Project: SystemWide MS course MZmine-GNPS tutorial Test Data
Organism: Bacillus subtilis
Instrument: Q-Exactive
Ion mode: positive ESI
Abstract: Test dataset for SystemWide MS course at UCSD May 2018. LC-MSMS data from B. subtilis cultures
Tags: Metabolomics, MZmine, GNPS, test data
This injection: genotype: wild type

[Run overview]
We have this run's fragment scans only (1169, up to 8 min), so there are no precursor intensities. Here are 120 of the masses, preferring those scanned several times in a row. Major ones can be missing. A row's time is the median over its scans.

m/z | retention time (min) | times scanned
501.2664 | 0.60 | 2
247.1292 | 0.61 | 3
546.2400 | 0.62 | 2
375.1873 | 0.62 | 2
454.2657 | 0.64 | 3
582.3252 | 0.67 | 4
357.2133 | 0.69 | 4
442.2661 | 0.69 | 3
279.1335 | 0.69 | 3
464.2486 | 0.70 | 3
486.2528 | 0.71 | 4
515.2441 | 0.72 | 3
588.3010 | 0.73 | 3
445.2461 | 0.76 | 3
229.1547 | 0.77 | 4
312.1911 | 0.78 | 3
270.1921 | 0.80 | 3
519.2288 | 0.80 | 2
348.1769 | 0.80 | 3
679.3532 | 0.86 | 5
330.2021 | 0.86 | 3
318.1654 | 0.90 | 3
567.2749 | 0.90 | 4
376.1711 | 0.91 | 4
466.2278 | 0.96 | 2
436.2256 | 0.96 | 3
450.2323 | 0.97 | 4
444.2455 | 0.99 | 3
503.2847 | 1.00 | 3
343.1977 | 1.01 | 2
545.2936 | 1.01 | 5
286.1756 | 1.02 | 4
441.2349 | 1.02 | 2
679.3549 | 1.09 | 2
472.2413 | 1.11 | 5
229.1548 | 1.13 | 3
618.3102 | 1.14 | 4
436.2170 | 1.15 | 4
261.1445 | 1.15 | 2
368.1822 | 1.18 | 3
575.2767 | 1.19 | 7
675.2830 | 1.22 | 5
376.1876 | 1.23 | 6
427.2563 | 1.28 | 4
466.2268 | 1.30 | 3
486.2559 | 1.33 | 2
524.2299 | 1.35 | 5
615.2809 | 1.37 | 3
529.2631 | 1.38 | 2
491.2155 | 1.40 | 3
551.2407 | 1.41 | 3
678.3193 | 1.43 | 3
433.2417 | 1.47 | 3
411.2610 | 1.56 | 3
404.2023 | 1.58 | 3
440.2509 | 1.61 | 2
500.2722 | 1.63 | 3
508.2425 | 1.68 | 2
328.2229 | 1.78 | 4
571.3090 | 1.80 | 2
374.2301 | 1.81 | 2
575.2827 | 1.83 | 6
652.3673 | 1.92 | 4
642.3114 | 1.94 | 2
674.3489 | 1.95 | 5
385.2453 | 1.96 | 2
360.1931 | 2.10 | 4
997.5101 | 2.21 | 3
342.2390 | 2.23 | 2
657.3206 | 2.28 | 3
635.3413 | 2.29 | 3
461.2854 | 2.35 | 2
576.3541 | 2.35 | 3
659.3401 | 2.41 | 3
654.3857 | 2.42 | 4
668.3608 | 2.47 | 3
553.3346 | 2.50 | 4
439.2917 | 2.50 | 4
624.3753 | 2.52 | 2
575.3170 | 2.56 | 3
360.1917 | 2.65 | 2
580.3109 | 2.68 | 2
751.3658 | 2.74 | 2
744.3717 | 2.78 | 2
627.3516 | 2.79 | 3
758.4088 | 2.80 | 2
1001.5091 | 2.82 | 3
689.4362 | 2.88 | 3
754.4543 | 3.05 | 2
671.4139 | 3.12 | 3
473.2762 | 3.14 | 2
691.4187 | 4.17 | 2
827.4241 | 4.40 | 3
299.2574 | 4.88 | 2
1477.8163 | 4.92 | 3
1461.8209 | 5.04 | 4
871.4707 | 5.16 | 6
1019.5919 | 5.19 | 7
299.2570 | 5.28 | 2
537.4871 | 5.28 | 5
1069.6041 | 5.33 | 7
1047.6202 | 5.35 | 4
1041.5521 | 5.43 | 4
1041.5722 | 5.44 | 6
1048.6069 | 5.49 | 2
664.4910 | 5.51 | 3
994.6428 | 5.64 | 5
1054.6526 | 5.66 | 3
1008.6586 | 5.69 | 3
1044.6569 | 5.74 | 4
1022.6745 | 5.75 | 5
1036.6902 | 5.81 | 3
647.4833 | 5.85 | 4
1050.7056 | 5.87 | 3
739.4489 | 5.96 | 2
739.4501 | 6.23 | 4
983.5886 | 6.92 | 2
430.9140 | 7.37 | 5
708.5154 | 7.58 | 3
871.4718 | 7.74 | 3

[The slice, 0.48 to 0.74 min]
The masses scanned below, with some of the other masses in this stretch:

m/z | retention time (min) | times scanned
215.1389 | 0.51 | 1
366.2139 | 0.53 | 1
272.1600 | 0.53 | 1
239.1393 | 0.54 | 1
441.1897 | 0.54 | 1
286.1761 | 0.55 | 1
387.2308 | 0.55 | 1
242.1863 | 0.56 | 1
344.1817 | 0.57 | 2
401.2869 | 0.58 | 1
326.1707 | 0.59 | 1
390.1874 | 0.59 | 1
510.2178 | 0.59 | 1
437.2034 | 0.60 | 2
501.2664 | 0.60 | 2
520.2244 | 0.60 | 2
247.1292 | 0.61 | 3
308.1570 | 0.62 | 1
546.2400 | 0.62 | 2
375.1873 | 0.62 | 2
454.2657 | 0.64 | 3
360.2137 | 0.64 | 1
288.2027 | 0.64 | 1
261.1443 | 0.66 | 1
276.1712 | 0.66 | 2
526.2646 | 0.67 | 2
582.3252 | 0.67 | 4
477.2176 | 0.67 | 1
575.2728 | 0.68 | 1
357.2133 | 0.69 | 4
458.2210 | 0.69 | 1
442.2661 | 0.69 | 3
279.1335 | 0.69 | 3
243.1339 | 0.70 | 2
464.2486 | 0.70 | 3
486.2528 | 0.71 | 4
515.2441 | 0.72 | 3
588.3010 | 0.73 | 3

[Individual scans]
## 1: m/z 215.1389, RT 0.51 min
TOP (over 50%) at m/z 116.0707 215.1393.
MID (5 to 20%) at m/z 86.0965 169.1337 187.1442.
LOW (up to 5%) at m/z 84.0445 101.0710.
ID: Ion formula C10H19N2O3+; adduct and structure open. (p = 1.00). Class: Carboxylic acids and derivatives.
Fragment ions: 215.1393: C10H19N2O3+ precursor | 187.1442: C9H19N2O2+ (loss of CO) | 169.1337: C9H17N2O+ (loss of CH2O2) | 116.0707: C5H10NO2+ (loss of C5H9NO) | 101.0710: C4H9N2O+ | 86.0965: C5H12N+ | 84.0445: C4H6NO+

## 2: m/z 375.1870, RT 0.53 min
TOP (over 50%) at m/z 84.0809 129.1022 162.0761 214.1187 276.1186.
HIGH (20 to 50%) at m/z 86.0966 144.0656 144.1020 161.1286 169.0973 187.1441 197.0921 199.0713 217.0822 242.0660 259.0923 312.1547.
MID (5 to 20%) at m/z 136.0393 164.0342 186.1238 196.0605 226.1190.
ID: Ion C15H27N4O7+, likely [M+H]+ of C15H26N4O7; structure open. (p = 1.00).
Fragment ions: 312.1547: C14H22N3O5+ (loss of CH5NO2) | 276.1186: C10H18N3O6+ (loss of C5H9NO) | 259.0923: C10H15N2O6+ | 242.0660: C10H12NO6+ | 226.1190: C10H16N3O3+ | 217.0822: C8H13N2O5+ | 214.1187: C9H16N3O3+ | 199.0713: C8H11N2O4+ | 197.0921: C9H13N2O3+ | 196.0605: C9H10NO4+ | 187.1441: C9H19N2O2+ | 186.1238: C8H16N3O2+ | 169.0973: C8H13N2O2+ | 164.0342: C8H6NO3+ | 162.0761: C6H12NO4+ | 161.1286: C7H17N2O2+ | 144.1020: C7H14NO2+ | 144.0656: C6H10NO3+ | 136.0393: C7H6NO2+ | 129.1022: C6H13N2O+ | 86.0966: C5H12N+ | 84.0809: C5H10N+

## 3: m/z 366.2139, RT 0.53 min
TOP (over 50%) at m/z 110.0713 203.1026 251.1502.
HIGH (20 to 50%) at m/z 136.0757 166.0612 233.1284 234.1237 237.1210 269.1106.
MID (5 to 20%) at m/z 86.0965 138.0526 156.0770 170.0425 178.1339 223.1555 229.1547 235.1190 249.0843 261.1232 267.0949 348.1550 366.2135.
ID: Tentative formulas, best first: C17H28N5O4+ 0.59. Top candidate: [M+H]+ of C17H27N5O4. Under C17H28N5O4+: peaks explained: 261.1232 C14H17N2O3+, 251.1502 C12H19N4O2+, 235.1190 C11H15N4O2+, 234.1237 C12H16N3O2+, 233.1284 C13H17N2O2+, 229.1547 C11H21N2O3+, 223.1555 C11H19N4O+, 203.1026 C8H15N2O4+, 178.1339 C10H16N3+, 166.0612 C7H8N3O2+, 156.0770 C6H10N3O2+, 136.0757 C8H10NO+, 110.0713 C5H8N3+, 86.0965 C5H12N+.

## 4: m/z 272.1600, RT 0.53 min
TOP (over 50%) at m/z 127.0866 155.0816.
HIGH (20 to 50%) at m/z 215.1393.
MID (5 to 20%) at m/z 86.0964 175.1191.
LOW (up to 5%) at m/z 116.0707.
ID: Likely Gly-Pro-Val, CC(C)C(NC(=O)C1CCCN1C(=O)CN)C(=O)O or a close isomer (C12H21N3O4, [M+H]+). (p = 0.73). Class: Polypeptides.
Fragment ions: 215.1393: C10H19N2O3+ (loss of C2H3NO) | 155.0816: C7H11N2O2+ | 127.0866: C6H11N2O+ | 116.0707: C5H10NO2+ | 86.0964: C5H12N+

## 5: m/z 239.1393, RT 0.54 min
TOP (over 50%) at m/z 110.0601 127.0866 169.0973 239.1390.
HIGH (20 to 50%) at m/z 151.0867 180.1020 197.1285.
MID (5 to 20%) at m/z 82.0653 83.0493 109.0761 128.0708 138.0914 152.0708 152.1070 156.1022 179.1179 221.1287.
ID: Ion formula C12H19N2O3+; adduct and structure open. (p = 0.95).
Fragment ions: 239.1390: C12H19N2O3+ precursor | 221.1287: C12H17N2O2+ (loss of H2O) | 197.1285: C10H17N2O2+ (loss of C2H2O) | 180.1020: C10H14NO2+ (loss of C2H5NO) | 179.1179: C10H15N2O+ (loss of C2H4O2) | 169.0973: C8H13N2O2+ (loss of C4H6O) | 156.1022: C8H14NO2+ (loss of C4H5NO) | 152.1070: C9H14NO+ (loss of C3H5NO2) | 152.0708: C8H10NO2+ (loss of C4H9NO) | 151.0867: C8H11N2O+ (loss of C4H8O2) | 138.0914: C8H12NO+ | 128.0708: C6H10NO2+ | 127.0866: C6H11N2O+ | 110.0601: C6H8NO+ | 109.0761: C6H9N2+ | 83.0493: C5H7O+ | 82.0653: C5H8N+

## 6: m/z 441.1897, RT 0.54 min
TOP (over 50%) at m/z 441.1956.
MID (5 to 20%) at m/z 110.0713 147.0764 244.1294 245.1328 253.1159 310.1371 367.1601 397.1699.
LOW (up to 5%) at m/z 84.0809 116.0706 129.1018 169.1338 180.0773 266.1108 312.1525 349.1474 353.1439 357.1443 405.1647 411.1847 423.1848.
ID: Small ions: 169.1338 C9H17N2O+, 147.0764 C5H11N2O3+, 116.0706 C5H10NO2+, 110.0713 C5H8N3+, 84.0809 C5H10N+.

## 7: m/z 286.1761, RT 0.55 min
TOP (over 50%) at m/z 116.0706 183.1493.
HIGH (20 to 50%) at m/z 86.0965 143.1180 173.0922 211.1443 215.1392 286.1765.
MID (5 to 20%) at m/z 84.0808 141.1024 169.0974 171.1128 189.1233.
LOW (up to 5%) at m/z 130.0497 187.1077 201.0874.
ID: Ion C13H24N3O4+, likely [M+H]+ of C13H23N3O4; structure open. (p = 0.97).
Fragment ions: 286.1765: C13H24N3O4+ precursor | 215.1392: C10H19N2O3+ (loss of C3H5NO) | 211.1443: C11H19N2O2+ (loss of C2H5NO2) | 201.0874: C8H13N2O4+ (loss of C5H11N) | 189.1233: C8H17N2O3+ (loss of C5H7NO) | 187.1077: C8H15N2O3+ (loss of C5H9NO) | 183.1493: C10H19N2O+ | 173.0922: C7H13N2O3+ | 171.1128: C8H15N2O2+ | 169.0974: C8H13N2O2+ | 143.1180: C7H15N2O+ | 141.1024: C7H13N2O+ | 130.0497: C5H8NO3+ | 116.0706: C5H10NO2+ | 86.0965: C5H12N+ | 84.0808: C5H10N+
Structure candidates for C13H23N3O4 [M+H]+, most likely first: CC(C)CC(N)C(=O)NCC(=O)N1CCCC1C(=O)O (0.21) | Ile-Gly-Pro, CCC(C)C(N)C(=O)NCC(=O)N1CCCC1C(=O)O (0.05) | something else (0.74)

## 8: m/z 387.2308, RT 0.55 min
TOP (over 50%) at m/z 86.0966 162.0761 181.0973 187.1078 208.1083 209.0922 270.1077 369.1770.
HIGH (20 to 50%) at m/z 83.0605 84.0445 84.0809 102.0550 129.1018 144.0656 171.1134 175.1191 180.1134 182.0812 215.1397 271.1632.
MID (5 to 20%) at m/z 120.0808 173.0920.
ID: Tentative formulas, best first: C19H35N2O4S+ 0.83. Top candidate: [M+H]+ of C19H34N2O4S. Under C19H35N2O4S+: fragments: 215.1397 C10H19N2O3+, 209.0922 C10H13N2O3+, 187.1078 C8H15N2O3+, 182.0812 C9H12NO3+, 181.0973 C9H13N2O2+, 173.0920 C7H13N2O3+, 171.1134 C8H15N2O2+, 162.0761 C6H12NO4+, 144.0656 C6H10NO3+, 129.1018 C6H13N2O+, 120.0808 C8H10N+, 102.0550 C4H8NO2+, 86.0966 C5H12N+, 84.0809 C5H10N+, 84.0445 C4H6NO+, 83.0605 C4H7N2+.

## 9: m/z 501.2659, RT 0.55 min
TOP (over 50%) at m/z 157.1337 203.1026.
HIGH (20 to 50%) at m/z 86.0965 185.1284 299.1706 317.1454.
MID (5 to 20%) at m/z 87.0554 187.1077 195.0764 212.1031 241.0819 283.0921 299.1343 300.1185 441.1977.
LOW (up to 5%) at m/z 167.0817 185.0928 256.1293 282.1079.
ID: Ion C21H37N6O8+, likely [M+H]+ of C21H36N6O8; structure open. (p = 1.00). Class: Polypeptides.
Fragment ions: 441.1977: C19H29N4O8+ (loss of C2H8N2) | 317.1454: C12H21N4O6+ | 300.1185: C12H18N3O6+ | 299.1343: C12H19N4O5+ | 283.0921: C12H15N2O6+ | 282.1079: C12H16N3O5+ | 256.1293: C11H18N3O4+ | 241.0819: C10H13N2O5+ | 212.1031: C9H14N3O3+ | 203.1026: C8H15N2O4+ | 195.0764: C9H11N2O3+ | 187.1077: C8H15N2O3+ | 185.1284: C9H17N2O2+ | 185.0928: C8H13N2O3+ | 167.0817: C8H11N2O2+ | 157.1337: C8H17N2O+ | 87.0554: C3H7N2O+ | 86.0965: C5H12N+

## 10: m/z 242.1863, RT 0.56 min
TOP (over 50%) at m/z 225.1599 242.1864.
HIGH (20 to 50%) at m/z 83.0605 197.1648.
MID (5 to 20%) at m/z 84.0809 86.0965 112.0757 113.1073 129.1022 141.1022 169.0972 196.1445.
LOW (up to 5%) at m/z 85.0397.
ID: Ion formula probably C12H24N3O2+. (p = 0.69).
Fragment ions: 242.1864: C12H24N3O2+ precursor | 225.1599: C12H21N2O2+ (loss of NH3) | 197.1648: C11H21N2O+ (loss of CH3NO) | 196.1445: C10H18N3O+ (loss of C2H6O) | 169.0972: C8H13N2O2+ (loss of C4H11N) | 141.1022: C7H13N2O+ | 129.1022: C6H13N2O+ | 113.1073: C6H13N2+ | 112.0757: C6H10NO+ | 86.0965: C5H12N+ | 85.0397: C3H5N2O+ | 84.0809: C5H10N+ | 83.0605: C4H7N2+
Structure candidates for C12H23N3O2 [M+H]+, most likely first: 3-(4-aminobutyl)-6-(2-methylpropyl)piperazine-2,5-dione, CC(C)CC1NC(=O)C(CCCCN)NC1=O (0.28) | 3-(4-aminobutyl)-6-[(2S)-butan-2-yl]piperazine-2,5-dione, CCC(C)C1NC(=O)C(CCCCN)NC1=O (in silico) (0.04) | something else (0.68)

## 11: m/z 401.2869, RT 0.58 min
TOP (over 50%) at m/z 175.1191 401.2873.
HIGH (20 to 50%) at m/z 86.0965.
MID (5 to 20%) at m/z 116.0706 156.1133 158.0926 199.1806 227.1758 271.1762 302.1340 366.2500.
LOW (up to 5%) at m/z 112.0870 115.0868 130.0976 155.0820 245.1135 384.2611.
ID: isoleucylleucylarginine, CCC(C)C(N)C(=O)NC(CC(C)C)C(=O)NC(CCCN=C(N)N)C(=O)O or a close isomer (C18H36N6O4, [M+H]+). (p = 0.94). Class: Polypeptides.
Fragment ions: 401.2873: C18H37N6O4+ precursor | 384.2611: C18H34N5O4+ (loss of NH3) | 366.2500: C18H32N5O3+ (loss of H2O + NH3) | 271.1762: C12H23N4O3+ | 227.1758: C12H23N2O2+ | 199.1806: C11H23N2O+ | 175.1191: C6H15N4O2+ | 158.0926: C6H12N3O2+ | 156.1133: C7H14N3O+ | 155.0820: C7H11N2O2+ | 130.0976: C5H12N3O+ | 116.0706: C5H10NO2+ | 115.0868: C5H11N2O+ | 112.0870: C5H10N3+ | 86.0965: C5H12N+

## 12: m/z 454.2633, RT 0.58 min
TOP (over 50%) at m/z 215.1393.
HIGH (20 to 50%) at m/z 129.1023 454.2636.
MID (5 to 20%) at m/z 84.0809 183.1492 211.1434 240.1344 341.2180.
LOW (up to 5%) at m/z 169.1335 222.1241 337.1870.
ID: Tentative formulas, best first: C19H37N5NaO6+ 0.19. Small ions: 129.1023 C6H13N2O+, 84.0809 C5H10N+.

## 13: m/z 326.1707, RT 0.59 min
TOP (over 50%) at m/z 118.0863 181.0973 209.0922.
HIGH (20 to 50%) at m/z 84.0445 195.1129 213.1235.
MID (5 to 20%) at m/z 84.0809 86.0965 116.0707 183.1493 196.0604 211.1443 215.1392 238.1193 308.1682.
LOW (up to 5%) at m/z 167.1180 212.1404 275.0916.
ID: Ion C15H24N3O5+, likely [M+H]+ of C15H23N3O5; structure open. (p = 0.86).
Fragment ions: 238.1193: C11H16N3O3+ (loss of C4H8O2) | 215.1392: C10H19N2O3+ | 213.1235: C10H17N2O3+ | 211.1443: C11H19N2O2+ | 209.0922: C10H13N2O3+ | 196.0604: C9H10NO4+ | 195.1129: C10H15N2O2+ | 183.1493: C10H19N2O+ | 181.0973: C9H13N2O2+ | 167.1180: C9H15N2O+ | 118.0863: C5H12NO2+ | 116.0707: C5H10NO2+ | 86.0965: C5H12N+ | 84.0809: C5H10N+ | 84.0445: C4H6NO+
Structure candidates, most likely first: CC(C)C(NC(=O)C1CCCN1C(=O)C1CCC(=O)N1)C(=O)O as [M+H]+ (in silico) (0.16) | Glu-Pro-Val, CC(C)C(NC(=O)C1CCCN1C(=O)C(N)CCC(=O)O)C(=O)O as [M+H-H2O]+ (0.08) | something else (0.76)

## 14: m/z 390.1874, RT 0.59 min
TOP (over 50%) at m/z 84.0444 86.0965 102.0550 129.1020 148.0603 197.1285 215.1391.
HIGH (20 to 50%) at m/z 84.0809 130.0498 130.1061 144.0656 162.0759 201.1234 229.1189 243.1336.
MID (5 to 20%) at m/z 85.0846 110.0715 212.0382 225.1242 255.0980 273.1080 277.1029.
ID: [M+H]+ of C16H27N3O8; a weak lead is Leu-Glu-Glu, CC(C)CC(N)C(=O)NC(CCC(=O)O)C(=O)NC(CCC(=O)O)C(=O)O or something close to it. (p = 0.52). Class: Polypeptides.
Fragment ions: 277.1029: C10H17N2O7+ | 273.1080: C11H17N2O6+ | 255.0980: C11H15N2O5+ | 243.1336: C11H19N2O4+ | 229.1189: C10H17N2O4+ | 225.1242: C11H17N2O3+ | 215.1391: C10H19N2O3+ | 201.1234: C9H17N2O3+ | 197.1285: C10H17N2O2+ | 162.0759: C6H12NO4+ | 148.0603: C5H10NO4+ | 144.0656: C6H10NO3+ | 130.0498: C5H8NO3+ | 129.1020: C6H13N2O+ | 110.0715: C5H8N3+ | 102.0550: C4H8NO2+ | 86.0965: C5H12N+ | 84.0809: C5H10N+ | 84.0444: C4H6NO+
Structure candidates for C16H27N3O8 [M+H]+, most likely first: Leu-Glu-Glu, CC(C)CC(N)C(=O)NC(CCC(=O)O)C(=O)NC(CCC(=O)O)C(=O)O (0.40) | Ile-Glu-Glu, CCC(C)C(N)C(=O)NC(CCC(=O)O)C(=O)NC(CCC(=O)O)C(=O)O (0.06) | something else (0.54)

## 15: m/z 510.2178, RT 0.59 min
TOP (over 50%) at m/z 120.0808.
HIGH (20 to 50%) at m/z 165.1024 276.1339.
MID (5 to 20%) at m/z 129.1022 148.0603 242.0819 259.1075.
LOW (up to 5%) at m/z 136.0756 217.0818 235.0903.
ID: Ion C22H32N5O9+, likely [M+H]+ of C22H31N5O9; structure open. (p = 0.99). Class: Polypeptides.
Fragment ions: 276.1339: C14H18N3O3+ | 259.1075: C14H15N2O3+ | 242.0819: C14H12NO3+ | 217.0818: C8H13N2O5+ | 165.1024: C9H13N2O+ | 148.0603: C5H10NO4+ | 136.0756: C8H10NO+ | 129.1022: C6H13N2O+ | 120.0808: C8H10N+
Structure candidates for C22H31N5O9 [M+H]+, most likely first: NC(=O)CCC(NC(=O)C(N)Cc1ccccc1)C(=O)NC(CO)C(=O)NC(CCC(=O)O)C(=O)O (in silico) (0.22) | something else (0.78)

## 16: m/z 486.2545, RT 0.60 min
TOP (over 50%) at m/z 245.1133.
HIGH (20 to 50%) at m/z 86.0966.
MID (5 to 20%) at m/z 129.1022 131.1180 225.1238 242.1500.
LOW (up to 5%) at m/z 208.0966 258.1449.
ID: Ion formula probably C21H36N5O8+. (p = 0.82).
Fragment ions: 258.1449: C11H20N3O4+ | 245.1133: C10H17N2O5+ | 242.1500: C11H20N3O3+ | 225.1238: C11H17N2O3+ | 208.0966: C11H14NO3+ | 131.1180: C6H15N2O+ | 129.1022: C6H13N2O+ | 86.0966: C5H12N+

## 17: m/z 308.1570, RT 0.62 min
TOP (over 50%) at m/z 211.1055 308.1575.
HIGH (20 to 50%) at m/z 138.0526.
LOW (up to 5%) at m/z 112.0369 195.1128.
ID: Comes out with scan 7, and together they fit one molecule, C13H23N3O4, as [M+H]+ there and [M+Na]+ here. That would make the ion C13H23N3NaO4+.
Fragment ions: 308.1575: C13H23N3NaO4+ precursor | 211.1055: C8H16N2NaO3+ (loss of C5H7NO) | 195.1128: C10H15N2O2+ | 138.0526: C5H9NNaO2+ | 112.0369: C3H7NNaO2+
Structure candidates for C13H23N3O4 [M+Na]+, most likely first: Ala-Val-Pro, CC(N)C(=O)NC(C(=O)N1CCCC1C(=O)O)C(C)C (0.49) | something else (0.51)

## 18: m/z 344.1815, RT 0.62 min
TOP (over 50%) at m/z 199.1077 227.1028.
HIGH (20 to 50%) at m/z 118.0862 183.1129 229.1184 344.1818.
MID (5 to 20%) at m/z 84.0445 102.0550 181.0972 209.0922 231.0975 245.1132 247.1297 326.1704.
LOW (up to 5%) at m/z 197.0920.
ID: [M+H]+ of C15H25N3O6; a weak lead is Pro-Glu-Val, CC(C)C(NC(=O)C(CCC(=O)O)NC(=O)C1CCCN1)C(=O)O or something close to it. (p = 0.62). Class: Carboxylic acids and derivatives.
Fragment ions: 344.1818: C15H26N3O6+ precursor | 326.1704: C15H24N3O5+ (loss of H2O) | 247.1297: C10H19N2O5+ (loss of C5H7NO) | 245.1132: C10H17N2O5+ (loss of C5H9NO) | 231.0975: C9H15N2O5+ | 229.1184: C10H17N2O4+ | 227.1028: C10H15N2O4+ | 209.0922: C10H13N2O3+ | 199.1077: C9H15N2O3+ | 197.0920: C9H13N2O3+ | 183.1129: C9H15N2O2+ | 181.0972: C9H13N2O2+ | 118.0862: C5H12NO2+ | 102.0550: C4H8NO2+ | 84.0445: C4H6NO+

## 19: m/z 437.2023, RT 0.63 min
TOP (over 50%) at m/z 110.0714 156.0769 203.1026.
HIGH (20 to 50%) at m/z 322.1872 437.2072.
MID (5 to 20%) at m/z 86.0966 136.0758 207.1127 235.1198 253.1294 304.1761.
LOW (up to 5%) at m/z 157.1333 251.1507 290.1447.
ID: Ion C20H29N4O7+, likely [M+H]+ of C20H28N4O7; structure open. (p = 0.82). Class: Polypeptides. A better scan would help confirm this.
Fragment ions: 437.2072: C20H29N4O7+ precursor | 304.1761: C14H26NO6+ | 253.1294: C11H17N4O3+ | 251.1507: C12H19N4O2+ | 235.1198: C11H15N4O2+ | 207.1127: C11H15N2O2+ | 203.1026: C8H15N2O4+ | 157.1333: C8H17N2O+ | 156.0769: C6H10N3O2+ | 136.0758: C8H10NO+ | 110.0714: C5H8N3+ | 86.0966: C5H12N+
Structure candidates for C20H28N4O7 [M+H]+, most likely first: CC(NC(=O)C(N)Cc1ccc(O)cc1)C(=O)N1CCCC1C(=O)NC(CO)C(=O)O (in silico) (0.12) | CC(N)C(=O)NC(Cc1ccc(O)cc1)C(=O)N1CCCC1C(=O)NC(CO)C(=O)O (in silico) (0.03) | something else (0.85)

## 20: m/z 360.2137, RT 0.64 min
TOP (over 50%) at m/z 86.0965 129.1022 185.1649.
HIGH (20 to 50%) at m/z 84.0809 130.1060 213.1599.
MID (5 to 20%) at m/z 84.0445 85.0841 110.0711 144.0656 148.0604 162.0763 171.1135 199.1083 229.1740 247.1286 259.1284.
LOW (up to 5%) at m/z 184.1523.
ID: Ion C16H30N3O6+, likely [M+H]+ of C16H29N3O6; structure open. (p = 0.95). Class: Polypeptides.
Fragment ions: 259.1284: C11H19N2O5+ | 247.1286: C10H19N2O5+ | 213.1599: C11H21N2O2+ | 199.1083: C9H15N2O3+ | 185.1649: C10H21N2O+ | 171.1135: C8H15N2O2+ | 162.0763: C6H12NO4+ | 148.0604: C5H10NO4+ | 144.0656: C6H10NO3+ | 129.1022: C6H13N2O+ | 110.0711: C5H8N3+ | 86.0965: C5H12N+ | 84.0809: C5H10N+ | 84.0445: C4H6NO+
Structure candidates for C16H29N3O6 [M+H]+, most likely first: Leu-Val-Glu, CC(C)CC(N)C(=O)NC(C(=O)NC(CCC(=O)O)C(=O)O)C(C)C (0.18) | Ile-Val-Glu, CCC(C)C(N)C(=O)NC(C(=O)NC(CCC(=O)O)C(=O)O)C(C)C (0.09) | Val-Leu-Glu, CC(C)CC(NC(=O)C(N)C(C)C)C(=O)NC(CCC(=O)O)C(=O)O (0.04) | something else (0.69)

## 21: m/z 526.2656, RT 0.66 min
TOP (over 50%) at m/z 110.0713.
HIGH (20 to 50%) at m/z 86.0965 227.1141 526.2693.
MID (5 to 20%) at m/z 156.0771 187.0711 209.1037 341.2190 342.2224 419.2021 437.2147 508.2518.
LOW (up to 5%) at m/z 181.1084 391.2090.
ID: Small ions: 156.0771 C6H10N3O2+, 110.0713 C5H8N3+, 86.0965 C5H12N+.

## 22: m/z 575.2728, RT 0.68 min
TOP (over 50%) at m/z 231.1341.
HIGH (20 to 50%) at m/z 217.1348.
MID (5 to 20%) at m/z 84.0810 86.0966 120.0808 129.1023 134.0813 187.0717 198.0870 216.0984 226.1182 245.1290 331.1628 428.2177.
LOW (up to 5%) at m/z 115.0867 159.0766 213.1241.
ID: Small ions: 134.0813 C5H12NO3+, 129.1023 C6H13N2O+, 120.0808 C8H10N+, 86.0966 C5H12N+, 84.0810 C5H10N+.

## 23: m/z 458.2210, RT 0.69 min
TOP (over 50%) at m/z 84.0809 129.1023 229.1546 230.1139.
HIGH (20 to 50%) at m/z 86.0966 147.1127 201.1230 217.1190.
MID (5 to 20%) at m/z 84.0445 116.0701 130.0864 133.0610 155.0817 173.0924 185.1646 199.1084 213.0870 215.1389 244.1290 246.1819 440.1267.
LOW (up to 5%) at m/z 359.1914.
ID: Small ions: 173.0924 C7H13N2O3+, 155.0817 C7H11N2O2+, 147.1127 C6H15N2O2+, 130.0864 C6H12NO2+, 129.1023 C6H13N2O+, 86.0966 C5H12N+, 84.0809 C5H10N+, 84.0445 C4H6NO+.

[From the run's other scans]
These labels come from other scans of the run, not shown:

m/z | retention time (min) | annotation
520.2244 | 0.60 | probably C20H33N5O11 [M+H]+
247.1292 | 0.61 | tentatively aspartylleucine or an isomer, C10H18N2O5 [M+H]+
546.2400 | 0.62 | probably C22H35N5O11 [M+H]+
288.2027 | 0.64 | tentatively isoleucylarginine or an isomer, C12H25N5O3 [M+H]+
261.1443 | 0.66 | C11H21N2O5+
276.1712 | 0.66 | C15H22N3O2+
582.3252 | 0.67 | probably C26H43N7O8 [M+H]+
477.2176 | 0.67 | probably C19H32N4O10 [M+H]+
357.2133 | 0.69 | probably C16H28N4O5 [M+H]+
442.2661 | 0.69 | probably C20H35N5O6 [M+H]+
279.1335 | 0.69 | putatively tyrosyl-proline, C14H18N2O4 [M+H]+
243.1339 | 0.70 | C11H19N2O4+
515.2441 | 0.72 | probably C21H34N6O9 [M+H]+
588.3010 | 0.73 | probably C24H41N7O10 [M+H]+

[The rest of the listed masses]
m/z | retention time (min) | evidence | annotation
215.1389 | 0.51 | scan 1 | C10H19N2O3+
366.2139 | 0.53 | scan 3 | no label
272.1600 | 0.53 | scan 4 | likely Gly-Pro-Val or an isomer, C12H21N3O4 [M+H]+
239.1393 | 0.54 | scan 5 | C12H19N2O3+
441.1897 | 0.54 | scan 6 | no label
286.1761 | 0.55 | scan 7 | probably C13H23N3O4 [M+H]+
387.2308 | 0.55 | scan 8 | no label
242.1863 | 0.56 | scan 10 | tentatively C12H24N3O2+
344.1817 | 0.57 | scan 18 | tentatively Pro-Glu-Val or an isomer, C15H25N3O6 [M+H]+
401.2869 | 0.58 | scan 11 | isoleucylleucylarginine or an isomer, C18H36N6O4 [M+H]+
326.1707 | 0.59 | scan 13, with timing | probably [M+H-H2O]+ of the molecule that gives 344.1817 (tentatively Pro-Glu-Val or an isomer)
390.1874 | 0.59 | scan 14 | tentatively Leu-Glu-Glu or an isomer, C16H27N3O8 [M+H]+
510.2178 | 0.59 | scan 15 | probably C22H31N5O9 [M+H]+
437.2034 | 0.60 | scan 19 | probably C20H28N4O7 [M+H]+
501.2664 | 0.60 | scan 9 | probably C21H36N6O8 [M+H]+
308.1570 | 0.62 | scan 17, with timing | probably [M+Na]+ of the molecule that gives 286.1761 (C13H23N3O4)
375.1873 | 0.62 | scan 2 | probably C15H26N4O7 [M+H]+
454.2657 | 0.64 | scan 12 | no label
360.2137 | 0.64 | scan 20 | probably C16H29N3O6 [M+H]+
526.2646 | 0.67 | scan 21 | no label
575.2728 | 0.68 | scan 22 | no label
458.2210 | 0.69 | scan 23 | no label
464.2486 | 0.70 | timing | probably [M+Na]+ of the molecule that gives 442.2661 (C20H35N5O6)
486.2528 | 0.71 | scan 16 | tentatively C21H36N5O8+

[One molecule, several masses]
- At 0.55 min, 2 masses probably come from one molecule, C13H23N3O4: 286.1761 [M+H]+ and 308.1570 [M+Na]+.
- At 0.57 min, 2 masses probably come from one molecule, tentatively Pro-Glu-Val or an isomer (C15H25N3O6): 344.1817 [M+H]+ and 326.1707 [M+H-H2O]+.
- At 0.69 min, 2 masses probably come from one molecule, C20H35N5O6: 442.2661 [M+H]+ and 464.2486 [M+Na]+.